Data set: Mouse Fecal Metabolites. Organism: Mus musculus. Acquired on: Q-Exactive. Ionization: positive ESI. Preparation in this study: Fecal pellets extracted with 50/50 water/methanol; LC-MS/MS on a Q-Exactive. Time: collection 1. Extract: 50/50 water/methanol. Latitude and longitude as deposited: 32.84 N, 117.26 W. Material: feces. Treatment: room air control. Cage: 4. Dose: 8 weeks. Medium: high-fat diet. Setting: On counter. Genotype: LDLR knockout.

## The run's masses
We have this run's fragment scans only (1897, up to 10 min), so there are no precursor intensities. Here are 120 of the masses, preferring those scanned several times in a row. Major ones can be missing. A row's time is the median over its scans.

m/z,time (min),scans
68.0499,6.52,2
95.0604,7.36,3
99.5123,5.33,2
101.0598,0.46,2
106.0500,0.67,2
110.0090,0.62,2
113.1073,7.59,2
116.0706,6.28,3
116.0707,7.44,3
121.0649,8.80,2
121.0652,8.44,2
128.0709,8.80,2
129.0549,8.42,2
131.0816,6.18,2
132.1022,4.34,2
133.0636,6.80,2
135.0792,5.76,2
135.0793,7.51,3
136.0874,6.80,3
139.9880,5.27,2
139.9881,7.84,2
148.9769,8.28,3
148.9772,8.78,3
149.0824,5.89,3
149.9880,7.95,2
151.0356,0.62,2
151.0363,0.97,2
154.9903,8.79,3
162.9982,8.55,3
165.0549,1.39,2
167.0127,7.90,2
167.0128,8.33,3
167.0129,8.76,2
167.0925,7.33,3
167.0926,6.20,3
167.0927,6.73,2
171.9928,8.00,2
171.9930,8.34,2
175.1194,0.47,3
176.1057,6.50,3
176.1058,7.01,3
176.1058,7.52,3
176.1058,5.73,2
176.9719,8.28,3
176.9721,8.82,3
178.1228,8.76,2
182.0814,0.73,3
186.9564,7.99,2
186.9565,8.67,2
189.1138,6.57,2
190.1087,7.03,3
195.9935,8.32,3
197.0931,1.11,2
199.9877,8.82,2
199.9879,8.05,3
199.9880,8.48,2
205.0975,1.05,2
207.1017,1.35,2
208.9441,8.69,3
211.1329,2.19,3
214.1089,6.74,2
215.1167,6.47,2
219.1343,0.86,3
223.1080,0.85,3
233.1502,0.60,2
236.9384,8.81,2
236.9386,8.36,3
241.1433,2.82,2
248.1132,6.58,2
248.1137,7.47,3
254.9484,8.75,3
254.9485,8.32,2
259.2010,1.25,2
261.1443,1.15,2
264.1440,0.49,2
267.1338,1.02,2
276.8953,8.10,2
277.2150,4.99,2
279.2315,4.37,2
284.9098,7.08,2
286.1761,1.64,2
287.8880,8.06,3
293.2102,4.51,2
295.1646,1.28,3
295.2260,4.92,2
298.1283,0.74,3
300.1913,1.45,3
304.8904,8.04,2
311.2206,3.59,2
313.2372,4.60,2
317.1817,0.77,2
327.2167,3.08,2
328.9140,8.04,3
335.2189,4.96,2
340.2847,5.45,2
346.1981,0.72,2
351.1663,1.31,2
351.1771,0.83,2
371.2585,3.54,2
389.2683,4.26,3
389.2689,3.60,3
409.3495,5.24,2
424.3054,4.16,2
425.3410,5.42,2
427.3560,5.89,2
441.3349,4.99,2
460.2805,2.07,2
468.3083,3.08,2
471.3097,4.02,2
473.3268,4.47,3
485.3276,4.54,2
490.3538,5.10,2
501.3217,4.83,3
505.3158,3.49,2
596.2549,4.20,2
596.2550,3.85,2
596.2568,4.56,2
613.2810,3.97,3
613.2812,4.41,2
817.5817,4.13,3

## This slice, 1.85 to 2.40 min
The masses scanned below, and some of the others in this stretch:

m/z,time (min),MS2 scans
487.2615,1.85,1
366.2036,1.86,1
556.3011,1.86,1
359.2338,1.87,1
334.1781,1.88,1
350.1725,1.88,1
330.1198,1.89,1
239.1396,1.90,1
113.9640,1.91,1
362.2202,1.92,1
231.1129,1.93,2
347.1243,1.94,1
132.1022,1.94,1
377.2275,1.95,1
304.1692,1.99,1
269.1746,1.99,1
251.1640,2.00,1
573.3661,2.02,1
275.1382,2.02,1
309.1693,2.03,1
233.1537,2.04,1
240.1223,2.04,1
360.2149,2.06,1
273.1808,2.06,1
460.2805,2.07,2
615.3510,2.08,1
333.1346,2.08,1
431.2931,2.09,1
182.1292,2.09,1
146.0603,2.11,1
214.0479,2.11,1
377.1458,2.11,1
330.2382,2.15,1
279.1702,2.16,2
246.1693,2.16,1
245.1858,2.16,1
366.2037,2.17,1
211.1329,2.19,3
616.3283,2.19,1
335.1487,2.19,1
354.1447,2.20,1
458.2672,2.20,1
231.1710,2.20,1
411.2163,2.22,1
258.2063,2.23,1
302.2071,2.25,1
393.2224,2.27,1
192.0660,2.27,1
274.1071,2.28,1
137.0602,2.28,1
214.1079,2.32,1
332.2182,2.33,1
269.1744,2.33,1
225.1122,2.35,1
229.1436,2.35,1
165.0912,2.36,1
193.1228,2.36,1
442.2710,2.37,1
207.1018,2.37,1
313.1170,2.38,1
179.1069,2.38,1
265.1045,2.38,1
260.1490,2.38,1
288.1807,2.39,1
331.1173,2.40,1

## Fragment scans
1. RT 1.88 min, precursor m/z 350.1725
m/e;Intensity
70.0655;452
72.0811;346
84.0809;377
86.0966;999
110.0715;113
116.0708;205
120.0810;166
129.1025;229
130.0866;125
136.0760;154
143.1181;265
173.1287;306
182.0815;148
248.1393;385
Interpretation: Likely formula C14H27N3O5S ([M+H]+, ion C14H28N3O5S+). A better scan would help confirm this.
Annotated peaks: 248.1393 C13H18N3O2+; 182.0815 C9H12NO3+; 173.1287 C8H17N2O2+; 143.1181 C7H15N2O+; 136.0760 C8H10NO+; 130.0866 C6H12NO2+; 129.1025 C6H13N2O+; 120.0810 C8H10N+; 116.0708 C5H10NO2+; 110.0715 C5H8N3+; 86.0966 C5H12N+; 84.0809 C5H10N+; 72.0811 C4H10N+; 70.0655 C4H8N+

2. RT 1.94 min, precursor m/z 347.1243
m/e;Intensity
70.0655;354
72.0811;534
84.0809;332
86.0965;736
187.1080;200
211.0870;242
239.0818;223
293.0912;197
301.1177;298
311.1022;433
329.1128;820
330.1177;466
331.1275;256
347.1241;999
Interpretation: Best ion formula, uncertain: C17H19N2O6+.
Possible structures for C17H18N2O6 [M+H]+ (probability): O=C(O)c1cc2c([nH]c3ccccc32)c(C(O)CC(O)C(O)CO)n1 (in silico) (0.11); other (0.89)
Annotated peaks: 347.1241 precursor; 329.1128 C17H17N2O5+; 311.1022 C17H15N2O4+; 301.1177 C16H17N2O4+; 293.0912 C17H13N2O3+; 239.0818 C14H11N2O2+; 211.0870 C13H11N2O+; 86.0965 C5H12N+; 84.0809 C5H10N+; 72.0811 C4H10N+; 70.0655 C4H8N+

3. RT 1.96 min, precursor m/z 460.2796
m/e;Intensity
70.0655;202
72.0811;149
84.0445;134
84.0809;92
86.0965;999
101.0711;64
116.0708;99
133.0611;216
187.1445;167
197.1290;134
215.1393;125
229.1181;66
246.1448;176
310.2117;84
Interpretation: Likely formula C20H37N5O7 ([M+H]+, ion C20H38N5O7+).
Annotated peaks: 310.2117 C16H28N3O3+; 246.1448 C10H20N3O4+; 229.1181 C10H17N2O4+; 215.1393 C10H19N2O3+; 197.1290 C10H17N2O2+; 187.1445 C9H19N2O2+; 133.0611 C4H9N2O3+; 116.0708 C5H10NO2+; 101.0711 C4H9N2O+; 86.0965 C5H12N+; 84.0809 C5H10N+; 84.0445 C4H6NO+; 72.0811 C4H10N+; 70.0655 C4H8N+

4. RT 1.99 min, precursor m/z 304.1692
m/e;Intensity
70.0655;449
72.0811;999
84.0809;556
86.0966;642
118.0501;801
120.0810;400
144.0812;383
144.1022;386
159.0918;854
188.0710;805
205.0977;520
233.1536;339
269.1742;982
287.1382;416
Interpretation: Formula candidates: C13H26N3O3S+ 0.15. Fragments with one fitting formula: 144.0812 C10H10N+, 120.0810 C8H10N+, 118.0501 C4H8NO3+, 86.0966 C5H12N+, 84.0809 C5H10N+, 72.0811 C4H10N+, 70.0655 C4H8N+.

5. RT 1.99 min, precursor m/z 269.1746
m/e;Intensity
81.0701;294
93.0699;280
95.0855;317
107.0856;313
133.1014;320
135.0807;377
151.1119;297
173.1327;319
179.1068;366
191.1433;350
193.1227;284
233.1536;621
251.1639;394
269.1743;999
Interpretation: Ion formula C15H25O4+; adduct and structure open.
Annotated peaks: 269.1743 precursor; 251.1639 C15H23O3+; 233.1536 C15H21O2+; 193.1227 C12H17O2+; 191.1433 C13H19O+; 179.1068 C11H15O2+; 173.1327 C13H17+; 151.1119 C10H15O+; 135.0807 C9H11O+; 133.1014 C10H13+; 107.0856 C8H11+; 95.0855 C7H11+; 93.0699 C7H9+; 81.0701 C6H9+

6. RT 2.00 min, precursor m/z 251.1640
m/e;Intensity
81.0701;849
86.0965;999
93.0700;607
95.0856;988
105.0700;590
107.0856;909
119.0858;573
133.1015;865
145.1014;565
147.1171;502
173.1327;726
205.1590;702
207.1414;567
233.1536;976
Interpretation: Losses from the precursor: H2O to 233.1536, CH2O2 to 205.1590. Fragments with one fitting formula: 173.1327 C13H17+, 147.1171 C11H15+, 145.1014 C11H13+, 133.1015 C10H13+, 119.0858 C9H11+, 107.0856 C8H11+, 105.0700 C8H9+, 95.0856 C7H11+, 93.0700 C7H9+, 86.0965 C5H12N+, 81.0701 C6H9+.

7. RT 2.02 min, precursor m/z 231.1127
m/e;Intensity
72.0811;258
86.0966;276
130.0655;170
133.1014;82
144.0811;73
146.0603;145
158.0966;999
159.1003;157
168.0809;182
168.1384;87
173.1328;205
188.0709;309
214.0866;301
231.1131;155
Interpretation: Formula C13H14N2O2, ion [M+H]+. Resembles Tetrahydroharman-3-carboxylic acid (CC1NC(C(=O)O)Cc2c1[nH]c1ccccc21) but not peak for peak; possibly an isomer. Belongs to Alkaloids and derivatives > Harmala alkaloids.
Annotated peaks: 231.1131 precursor; 214.0866 C13H12NO2+; 188.0709 C11H10NO2+; 168.0809 C12H10N+; 158.0966 C11H12N+; 146.0603 C9H8NO+; 144.0811 C10H10N+; 130.0655 C9H8N+

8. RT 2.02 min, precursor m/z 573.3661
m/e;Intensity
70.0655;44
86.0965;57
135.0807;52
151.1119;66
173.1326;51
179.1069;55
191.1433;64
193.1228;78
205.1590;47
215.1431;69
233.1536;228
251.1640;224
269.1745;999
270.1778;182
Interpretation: Ion formula C30H53O10+; adduct and structure open.
Annotated peaks: 269.1745 C15H25O4+; 251.1640 C15H23O3+; 233.1536 C15H21O2+; 215.1431 C15H19O+; 205.1590 C14H21O+; 193.1228 C12H17O2+; 191.1433 C13H19O+; 179.1069 C11H15O2+; 173.1326 C13H17+; 151.1119 C10H15O+; 135.0807 C9H11O+

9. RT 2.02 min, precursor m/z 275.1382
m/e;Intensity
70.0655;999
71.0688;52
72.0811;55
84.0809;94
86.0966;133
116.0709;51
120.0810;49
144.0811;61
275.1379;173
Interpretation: Ion formula C15H19N2O3+; adduct and structure open.
Annotated peaks: 275.1379 precursor; 144.0811 C10H10N+; 120.0810 C8H10N+; 116.0709 C5H10NO2+; 86.0966 C5H12N+; 84.0809 C5H10N+; 72.0811 C4H10N+; 70.0655 C4H8N+

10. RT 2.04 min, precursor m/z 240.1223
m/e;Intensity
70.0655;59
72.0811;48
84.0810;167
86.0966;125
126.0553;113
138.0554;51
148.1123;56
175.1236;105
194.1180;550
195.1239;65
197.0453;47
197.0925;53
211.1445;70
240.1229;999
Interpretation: Likely formula C12H17NO4 ([M+H]+, ion C12H18NO4+). Likely class: Carboxylic acids and derivatives.
Annotated peaks: 240.1229 precursor; 194.1180 C11H16NO2+; 148.1123 C10H14N+; 138.0554 C7H8NO2+; 126.0553 C6H8NO2+; 86.0966 C5H12N+; 84.0810 C5H10N+; 72.0811 C4H10N+; 70.0655 C4H8N+

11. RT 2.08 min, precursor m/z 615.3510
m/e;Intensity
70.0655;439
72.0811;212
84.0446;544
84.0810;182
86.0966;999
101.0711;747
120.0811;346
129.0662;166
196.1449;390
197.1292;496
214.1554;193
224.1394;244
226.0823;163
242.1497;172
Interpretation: Likely formula C26H46N8O9 ([M+H]+, ion C26H47N8O9+).
Annotated peaks: 242.1497 C11H20N3O3+; 224.1394 C11H18N3O2+; 214.1554 C10H20N3O2+; 197.1292 C10H17N2O2+; 196.1449 C10H18N3O+; 129.0662 C5H9N2O2+; 120.0811 C8H10N+; 101.0711 C4H9N2O+; 86.0966 C5H12N+; 84.0810 C5H10N+; 84.0446 C4H6NO+; 72.0811 C4H10N+; 70.0655 C4H8N+

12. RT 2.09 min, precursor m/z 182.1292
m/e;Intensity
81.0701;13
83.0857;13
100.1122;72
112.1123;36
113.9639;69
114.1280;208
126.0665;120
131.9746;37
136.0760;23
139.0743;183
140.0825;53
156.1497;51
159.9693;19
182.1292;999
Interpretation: Best ion formula, uncertain: C9H16N3O+. A better scan would help confirm this.
Annotated peaks: 182.1292 precursor; 140.0825 C6H10N3O+; 136.0760 C8H10NO+; 126.0665 C5H8N3O+; 114.1280 C7H16N+; 112.1123 C7H14N+; 100.1122 C6H14N+; 83.0857 C6H11+; 81.0701 C6H9+

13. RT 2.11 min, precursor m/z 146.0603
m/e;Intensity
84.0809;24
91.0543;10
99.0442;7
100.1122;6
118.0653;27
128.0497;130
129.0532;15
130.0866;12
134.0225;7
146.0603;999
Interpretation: Ion formula C9H8NO+; adduct and structure open.
Annotated peaks: 146.0603 precursor; 128.0497 C9H6N+; 118.0653 C8H8N+; 91.0543 C7H7+

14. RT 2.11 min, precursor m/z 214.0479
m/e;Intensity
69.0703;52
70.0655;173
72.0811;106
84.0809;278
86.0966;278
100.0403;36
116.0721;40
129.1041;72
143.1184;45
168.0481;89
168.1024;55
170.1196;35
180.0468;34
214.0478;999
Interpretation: Best ion formula, uncertain: C10H9NNaO3+. A better scan would help confirm this.

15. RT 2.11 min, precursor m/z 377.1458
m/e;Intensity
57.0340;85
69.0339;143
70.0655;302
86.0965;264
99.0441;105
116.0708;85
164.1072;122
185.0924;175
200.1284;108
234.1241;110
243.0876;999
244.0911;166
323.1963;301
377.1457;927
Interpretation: [M+H]+ of C17H20N4O6, probably Riboflavin, Cc1cc2nc3c(=O)[nH]c(=O)nc-3n(CC(O)C(O)C(O)CO)c2cc1C.
Possible structures for C17H20N4O6 [M+H]+ (probability): Riboflavin, Cc1cc2nc3c(=O)[nH]c(=O)nc-3n(CC(O)C(O)C(O)CO)c2cc1C (0.81); Cc1cc2nc3[nH]c(=O)n(CC(O)C(O)C(O)CO)c(=O)c3nc2cc1C (0.04); other (0.15)
Annotated peaks: 377.1457 precursor; 234.1241 C12H16N3O2+; 185.0924 C8H13N2O3+; 164.1072 C10H14NO+; 116.0708 C5H10NO2+; 99.0441 C5H7O2+; 86.0965 C5H12N+; 70.0655 C4H8N+; 69.0339 C4H5O+; 57.0340 C3H5O+

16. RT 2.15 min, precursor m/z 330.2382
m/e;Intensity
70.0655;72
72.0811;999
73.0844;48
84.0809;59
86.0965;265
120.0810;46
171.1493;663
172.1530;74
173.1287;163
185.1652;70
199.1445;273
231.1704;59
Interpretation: Likely formula C16H31N3O4 ([M+H]+, ion C16H32N3O4+).
Possible structures for C16H31N3O4 [M+H]+ (probability): Val-Val-Leu, CC(C)CC(NC(=O)C(NC(=O)C(N)C(C)C)C(C)C)C(=O)O (0.29); Val-Val-Ile, CCC(C)C(NC(=O)C(NC(=O)C(N)C(C)C)C(C)C)C(=O)O (0.18); other (0.53)
Annotated peaks: 231.1704 C11H23N2O3+; 199.1445 C10H19N2O2+; 185.1652 C10H21N2O+; 173.1287 C8H17N2O2+; 171.1493 C9H19N2O+; 120.0810 C8H10N+; 86.0965 C5H12N+; 84.0809 C5H10N+; 72.0811 C4H10N+; 70.0655 C4H8N+

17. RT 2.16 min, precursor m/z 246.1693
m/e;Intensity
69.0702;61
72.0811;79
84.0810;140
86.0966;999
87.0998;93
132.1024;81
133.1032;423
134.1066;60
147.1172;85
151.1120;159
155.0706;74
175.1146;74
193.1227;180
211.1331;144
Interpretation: Ion formula C12H24NO4+; adduct and structure open.
Annotated peaks: 211.1331 C12H19O3+; 193.1227 C12H17O2+; 151.1120 C10H15O+; 147.1172 C11H15+; 132.1024 C6H14NO2+; 86.0966 C5H12N+; 84.0810 C5H10N+; 72.0811 C4H10N+; 69.0702 C5H9+

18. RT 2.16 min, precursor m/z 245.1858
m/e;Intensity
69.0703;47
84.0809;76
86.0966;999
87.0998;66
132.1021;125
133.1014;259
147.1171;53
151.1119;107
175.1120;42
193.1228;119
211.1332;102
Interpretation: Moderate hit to H-Leu-Ile-OH, CCC(C)C(NC(=O)C(N)CC(C)C)C(=O)O; C12H24N2O3 as [M+H]+. The formula is firmer than the structure. Could also be Leucylleucine (CC(C)CC(N)C(=O)NC(CC(C)C)C(=O)O). (Organic acids and derivatives / Carboxylic acids and derivatives).
Annotated peaks: 133.1014 C10H13+; 132.1021 C6H14NO2+; 86.0966 C5H12N+; 84.0809 C5H10N+; 69.0703 C5H9+

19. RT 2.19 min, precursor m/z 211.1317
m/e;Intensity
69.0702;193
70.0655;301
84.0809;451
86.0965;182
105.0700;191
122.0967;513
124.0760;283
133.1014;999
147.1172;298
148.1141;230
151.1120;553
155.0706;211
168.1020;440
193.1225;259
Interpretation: Losses from the precursor: H2O to 193.1225. Fragments with one fitting formula: 147.1172 C11H15+, 133.1014 C10H13+, 105.0700 C8H9+, 86.0965 C5H12N+, 69.0702 C5H9+.

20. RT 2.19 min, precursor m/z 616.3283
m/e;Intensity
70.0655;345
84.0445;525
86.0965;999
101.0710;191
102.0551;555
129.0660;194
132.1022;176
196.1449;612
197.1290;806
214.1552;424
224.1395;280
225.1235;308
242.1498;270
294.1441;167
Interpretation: Likely formula C26H45N7O10 ([M+H]+, ion C26H46N7O10+).
Annotated peaks: 242.1498 C11H20N3O3+; 225.1235 C11H17N2O3+; 224.1395 C11H18N3O2+; 214.1552 C10H20N3O2+; 197.1290 C10H17N2O2+; 196.1449 C10H18N3O+; 132.1022 C6H14NO2+; 129.0660 C5H9N2O2+; 102.0551 C4H8NO2+; 101.0710 C4H9N2O+; 86.0965 C5H12N+; 84.0445 C4H6NO+; 70.0655 C4H8N+

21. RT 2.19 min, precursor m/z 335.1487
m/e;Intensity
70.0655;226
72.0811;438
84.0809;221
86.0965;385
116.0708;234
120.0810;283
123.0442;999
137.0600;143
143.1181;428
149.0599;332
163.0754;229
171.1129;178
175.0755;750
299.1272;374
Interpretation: Losses from the precursor: 2 H2O to 299.1272. Fragments with one fitting formula: 120.0810 C8H10N+, 116.0708 C5H10NO2+, 86.0965 C5H12N+, 84.0809 C5H10N+, 72.0811 C4H10N+, 70.0655 C4H8N+.

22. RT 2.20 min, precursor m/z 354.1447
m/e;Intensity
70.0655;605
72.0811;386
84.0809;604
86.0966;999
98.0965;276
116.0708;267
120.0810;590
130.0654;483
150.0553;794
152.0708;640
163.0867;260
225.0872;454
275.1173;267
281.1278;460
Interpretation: Best ion formula, uncertain: C19H20N3O4+.
Possible structures for C19H19N3O4 [M+H]+ (probability): Cc1ncc(CO)c(C2NC(C(=O)O)Cc3c2[nH]c2ccccc32)c1O (0.21); O=C(O)C1=CC(=CC=NC(Cc2c[nH]c3ccccc23)C(=O)O)CCN1 (0.12); Cc1ncc(CO)c(C=NC(Cc2c[nH]c3ccccc23)C(=O)O)c1O (0.03); other (0.64)
Annotated peaks: 281.1278 C17H17N2O2+; 275.1173 C18H15N2O+; 225.0872 C10H13N2O4+; 163.0867 C9H11N2O+; 152.0708 C8H10NO2+; 150.0553 C8H8NO2+; 130.0654 C9H8N+; 120.0810 C8H10N+; 116.0708 C5H10NO2+; 98.0965 C6H12N+; 86.0966 C5H12N+; 84.0809 C5H10N+; 72.0811 C4H10N+; 70.0655 C4H8N+

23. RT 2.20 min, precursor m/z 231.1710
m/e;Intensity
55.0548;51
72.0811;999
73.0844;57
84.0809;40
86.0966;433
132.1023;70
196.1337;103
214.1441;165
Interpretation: Ion formula C11H23N2O3+; adduct and structure open. Likely class: Carboxylic acids and derivatives.
Annotated peaks: 214.1441 C11H20NO3+; 196.1337 C11H18NO2+; 132.1023 C6H14NO2+; 86.0966 C5H12N+; 84.0809 C5H10N+; 72.0811 C4H10N+; 55.0548 C4H7+

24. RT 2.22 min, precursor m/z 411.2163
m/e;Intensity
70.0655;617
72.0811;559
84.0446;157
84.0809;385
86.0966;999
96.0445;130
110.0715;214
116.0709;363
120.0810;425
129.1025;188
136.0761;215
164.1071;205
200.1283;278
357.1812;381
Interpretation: Fragments with one fitting formula: 120.0810 C8H10N+, 116.0709 C5H10NO2+, 86.0966 C5H12N+, 84.0809 C5H10N+, 84.0446 C4H6NO+, 72.0811 C4H10N+, 70.0655 C4H8N+.

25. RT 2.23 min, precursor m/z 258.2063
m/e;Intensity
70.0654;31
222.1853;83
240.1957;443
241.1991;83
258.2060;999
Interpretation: Likely formula C14H27NO3 ([M+H]+, ion C14H28NO3+).
Possible structures for C14H27NO3 [M+H]+ (probability): CC1NC(CCCCCCCC(=O)O)CCC1O (0.21); other (0.79)
Annotated peaks: 258.2060 precursor; 240.1957 C14H26NO2+; 222.1853 C14H24NO+; 70.0654 C4H8N+

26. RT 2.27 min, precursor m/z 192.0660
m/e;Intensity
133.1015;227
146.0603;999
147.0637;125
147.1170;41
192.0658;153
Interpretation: Likely formula C10H9NO3 ([M+H]+, ion C10H10NO3+).
Possible structures for C10H9NO3 [M+H]+ (probability): 5-hydroxyindole-3-acetic acid, O=C(O)Cc1c[nH]c2ccc(O)cc12 (0.43); (2-oxo-2,3-dihydro-1H-indol-3-yl)acetic acid, O=C(O)CC1C(O)=Nc2ccccc21 (0.12); other (0.45)
Annotated peaks: 192.0658 precursor; 146.0603 C9H8NO+

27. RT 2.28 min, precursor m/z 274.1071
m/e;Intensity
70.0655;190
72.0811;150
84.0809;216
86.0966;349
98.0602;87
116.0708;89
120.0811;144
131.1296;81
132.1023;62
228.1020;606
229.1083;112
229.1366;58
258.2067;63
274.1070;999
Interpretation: Likely formula C15H15NO4 ([M+H]+, ion C15H16NO4+).
Annotated peaks: 274.1070 precursor; 228.1020 C14H14NO2+; 120.0811 C8H10N+; 116.0708 C5H10NO2+; 98.0602 C5H8NO+; 84.0809 C5H10N+; 72.0811 C4H10N+; 70.0655 C4H8N+

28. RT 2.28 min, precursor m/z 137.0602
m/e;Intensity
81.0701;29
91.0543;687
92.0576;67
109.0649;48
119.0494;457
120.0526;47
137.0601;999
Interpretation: Ion formula C8H9O2+; adduct and structure open. Possibly formed in the source.
Annotated peaks: 137.0601 precursor; 119.0494 C8H7O+; 109.0649 C7H9O+; 91.0543 C7H7+; 81.0701 C6H9+

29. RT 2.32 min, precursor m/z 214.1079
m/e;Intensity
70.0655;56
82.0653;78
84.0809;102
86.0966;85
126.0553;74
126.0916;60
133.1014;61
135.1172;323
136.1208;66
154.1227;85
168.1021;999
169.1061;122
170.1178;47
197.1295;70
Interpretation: Likely formula C10H15NO4 ([M+H]+, ion C10H16NO4+).
Possible structures for C10H15NO4 [M+H]+ (probability): kainic acid, C=C(C)C1CNC(C(=O)O)C1CC(=O)O (0.18); CC1(C)OC(=O)CC2C(C(=O)O)NCC21 (0.08); other (0.74)
Annotated peaks: 170.1178 C9H16NO2+; 168.1021 C9H14NO2+; 126.0916 C7H12NO+; 126.0553 C6H8NO2+; 86.0966 C5H12N+; 84.0809 C5H10N+; 82.0653 C5H8N+; 70.0655 C4H8N+

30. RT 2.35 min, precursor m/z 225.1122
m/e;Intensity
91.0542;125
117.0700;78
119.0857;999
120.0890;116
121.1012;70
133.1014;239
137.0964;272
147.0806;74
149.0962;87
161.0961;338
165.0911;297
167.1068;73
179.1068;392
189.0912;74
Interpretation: Ion formula C12H17O4+; adduct and structure open.
Annotated peaks: 189.0912 C12H13O2+; 179.1068 C11H15O2+; 167.1068 C10H15O2+; 165.0911 C10H13O2+; 161.0961 C11H13O+; 149.0962 C10H13O+; 147.0806 C10H11O+; 137.0964 C9H13O+; 133.1014 C10H13+; 119.0857 C9H11+; 117.0700 C9H9+; 91.0542 C7H7+

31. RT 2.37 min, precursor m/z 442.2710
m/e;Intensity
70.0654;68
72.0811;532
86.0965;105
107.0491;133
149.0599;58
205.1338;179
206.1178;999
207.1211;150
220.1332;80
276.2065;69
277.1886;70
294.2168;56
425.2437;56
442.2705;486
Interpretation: Likely formula C25H35N3O4 ([M+H]+, ion C25H36N3O4+). Likely class: Phenols.
Possible structures for C25H35N3O4 [M+H]+ (probability): NCCCCN(CCCNC(=O)CCc1ccc(O)cc1)C(=O)CCc1ccc(O)cc1 (in silico) (0.17); O=C(CCc1ccc(O)cc1)NCCCCNCCCNC(=O)CCc1ccc(O)cc1 (in silico) (0.03); other (0.80)
Annotated peaks: 442.2705 precursor; 425.2437 C25H33N2O4+; 294.2168 C16H28N3O2+; 276.2065 C16H26N3O+; 220.1332 C13H18NO2+; 206.1178 C12H16NO2+; 205.1338 C12H17N2O+; 149.0599 C9H9O2+; 107.0491 C7H7O+; 86.0965 C5H12N+; 72.0811 C4H10N+; 70.0654 C4H8N+

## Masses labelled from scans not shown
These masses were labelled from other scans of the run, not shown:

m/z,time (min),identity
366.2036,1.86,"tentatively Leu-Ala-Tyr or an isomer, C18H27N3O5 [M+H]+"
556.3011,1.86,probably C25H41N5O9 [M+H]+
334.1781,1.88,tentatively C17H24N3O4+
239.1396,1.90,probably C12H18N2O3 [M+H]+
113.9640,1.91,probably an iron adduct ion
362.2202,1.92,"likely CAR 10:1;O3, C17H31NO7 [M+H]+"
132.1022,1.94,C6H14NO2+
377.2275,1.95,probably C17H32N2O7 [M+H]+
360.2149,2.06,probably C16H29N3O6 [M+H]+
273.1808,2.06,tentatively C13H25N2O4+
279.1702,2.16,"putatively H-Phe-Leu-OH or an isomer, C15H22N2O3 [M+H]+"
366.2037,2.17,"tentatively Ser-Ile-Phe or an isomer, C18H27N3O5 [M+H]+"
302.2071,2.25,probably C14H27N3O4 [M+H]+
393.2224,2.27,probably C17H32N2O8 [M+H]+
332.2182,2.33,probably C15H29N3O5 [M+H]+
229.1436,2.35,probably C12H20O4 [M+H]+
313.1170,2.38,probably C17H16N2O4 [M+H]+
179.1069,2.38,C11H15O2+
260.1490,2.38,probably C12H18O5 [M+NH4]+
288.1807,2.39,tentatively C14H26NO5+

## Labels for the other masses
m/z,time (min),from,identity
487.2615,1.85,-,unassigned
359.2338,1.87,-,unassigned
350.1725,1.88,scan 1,probably C14H27N3O5S [M+H]+
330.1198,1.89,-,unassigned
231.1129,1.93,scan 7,"tentatively Tetrahydroharman-3-carboxylic acid or an isomer, C13H14N2O2 [M+H]+"
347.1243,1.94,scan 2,tentatively C17H19N2O6+
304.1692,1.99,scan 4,unassigned
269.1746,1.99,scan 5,C15H25O4+
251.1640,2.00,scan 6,unassigned
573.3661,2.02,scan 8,C30H53O10+
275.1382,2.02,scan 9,C15H19N2O3+
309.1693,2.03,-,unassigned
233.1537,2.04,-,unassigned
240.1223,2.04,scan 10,probably C12H17NO4 [M+H]+
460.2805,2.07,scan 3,probably C20H37N5O7 [M+H]+
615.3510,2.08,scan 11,probably C26H46N8O9 [M+H]+
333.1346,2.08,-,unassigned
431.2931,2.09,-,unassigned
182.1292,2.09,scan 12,tentatively C9H16N3O+
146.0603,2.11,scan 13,C9H8NO+
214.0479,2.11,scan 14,tentatively C10H9NNaO3+
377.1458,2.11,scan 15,"likely Riboflavin, C17H20N4O6 [M+H]+"
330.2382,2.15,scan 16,probably C16H31N3O4 [M+H]+
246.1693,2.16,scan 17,C12H24NO4+
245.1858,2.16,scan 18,"tentatively H-Leu-Ile-OH or an isomer, C12H24N2O3 [M+H]+"
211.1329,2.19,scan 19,unassigned
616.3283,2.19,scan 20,probably C26H45N7O10 [M+H]+
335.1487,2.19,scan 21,unassigned
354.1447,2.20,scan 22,tentatively C19H20N3O4+
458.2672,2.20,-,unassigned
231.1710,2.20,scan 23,C11H23N2O3+
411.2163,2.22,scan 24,unassigned
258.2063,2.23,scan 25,probably C14H27NO3 [M+H]+
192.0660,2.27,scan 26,probably C10H9NO3 [M+H]+
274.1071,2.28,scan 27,probably C15H15NO4 [M+H]+
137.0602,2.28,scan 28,C8H9O2+
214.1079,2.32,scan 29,probably C10H15NO4 [M+H]+
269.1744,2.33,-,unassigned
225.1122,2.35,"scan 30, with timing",probably [M+H-H2O]+ of the molecule that gives 260.1490 (C12H18O5)
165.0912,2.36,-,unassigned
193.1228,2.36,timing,probably [M+H-2H2O]+ of the molecule that gives 229.1436 (C12H20O4)
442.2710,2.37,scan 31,probably C25H35N3O4 [M+H]+
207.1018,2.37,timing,probably [M+H-2H2O]+ of the molecule that gives 260.1490 (C12H18O5)
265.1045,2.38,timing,probably [M+Na]+ of the molecule that gives 260.1490 (C12H18O5)
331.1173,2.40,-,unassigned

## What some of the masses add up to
- At 2.35 min, 2 masses probably come from one molecule, C12H20O4: 229.1436 [M+H]+ and 193.1228 [M+H-2H2O]+.
- At 2.38 min, 4 masses probably come from one molecule, C12H18O5: 260.1490 [M+NH4]+, 265.1045 [M+Na]+, 225.1122 [M+H-H2O]+ and 207.1018 [M+H-2H2O]+.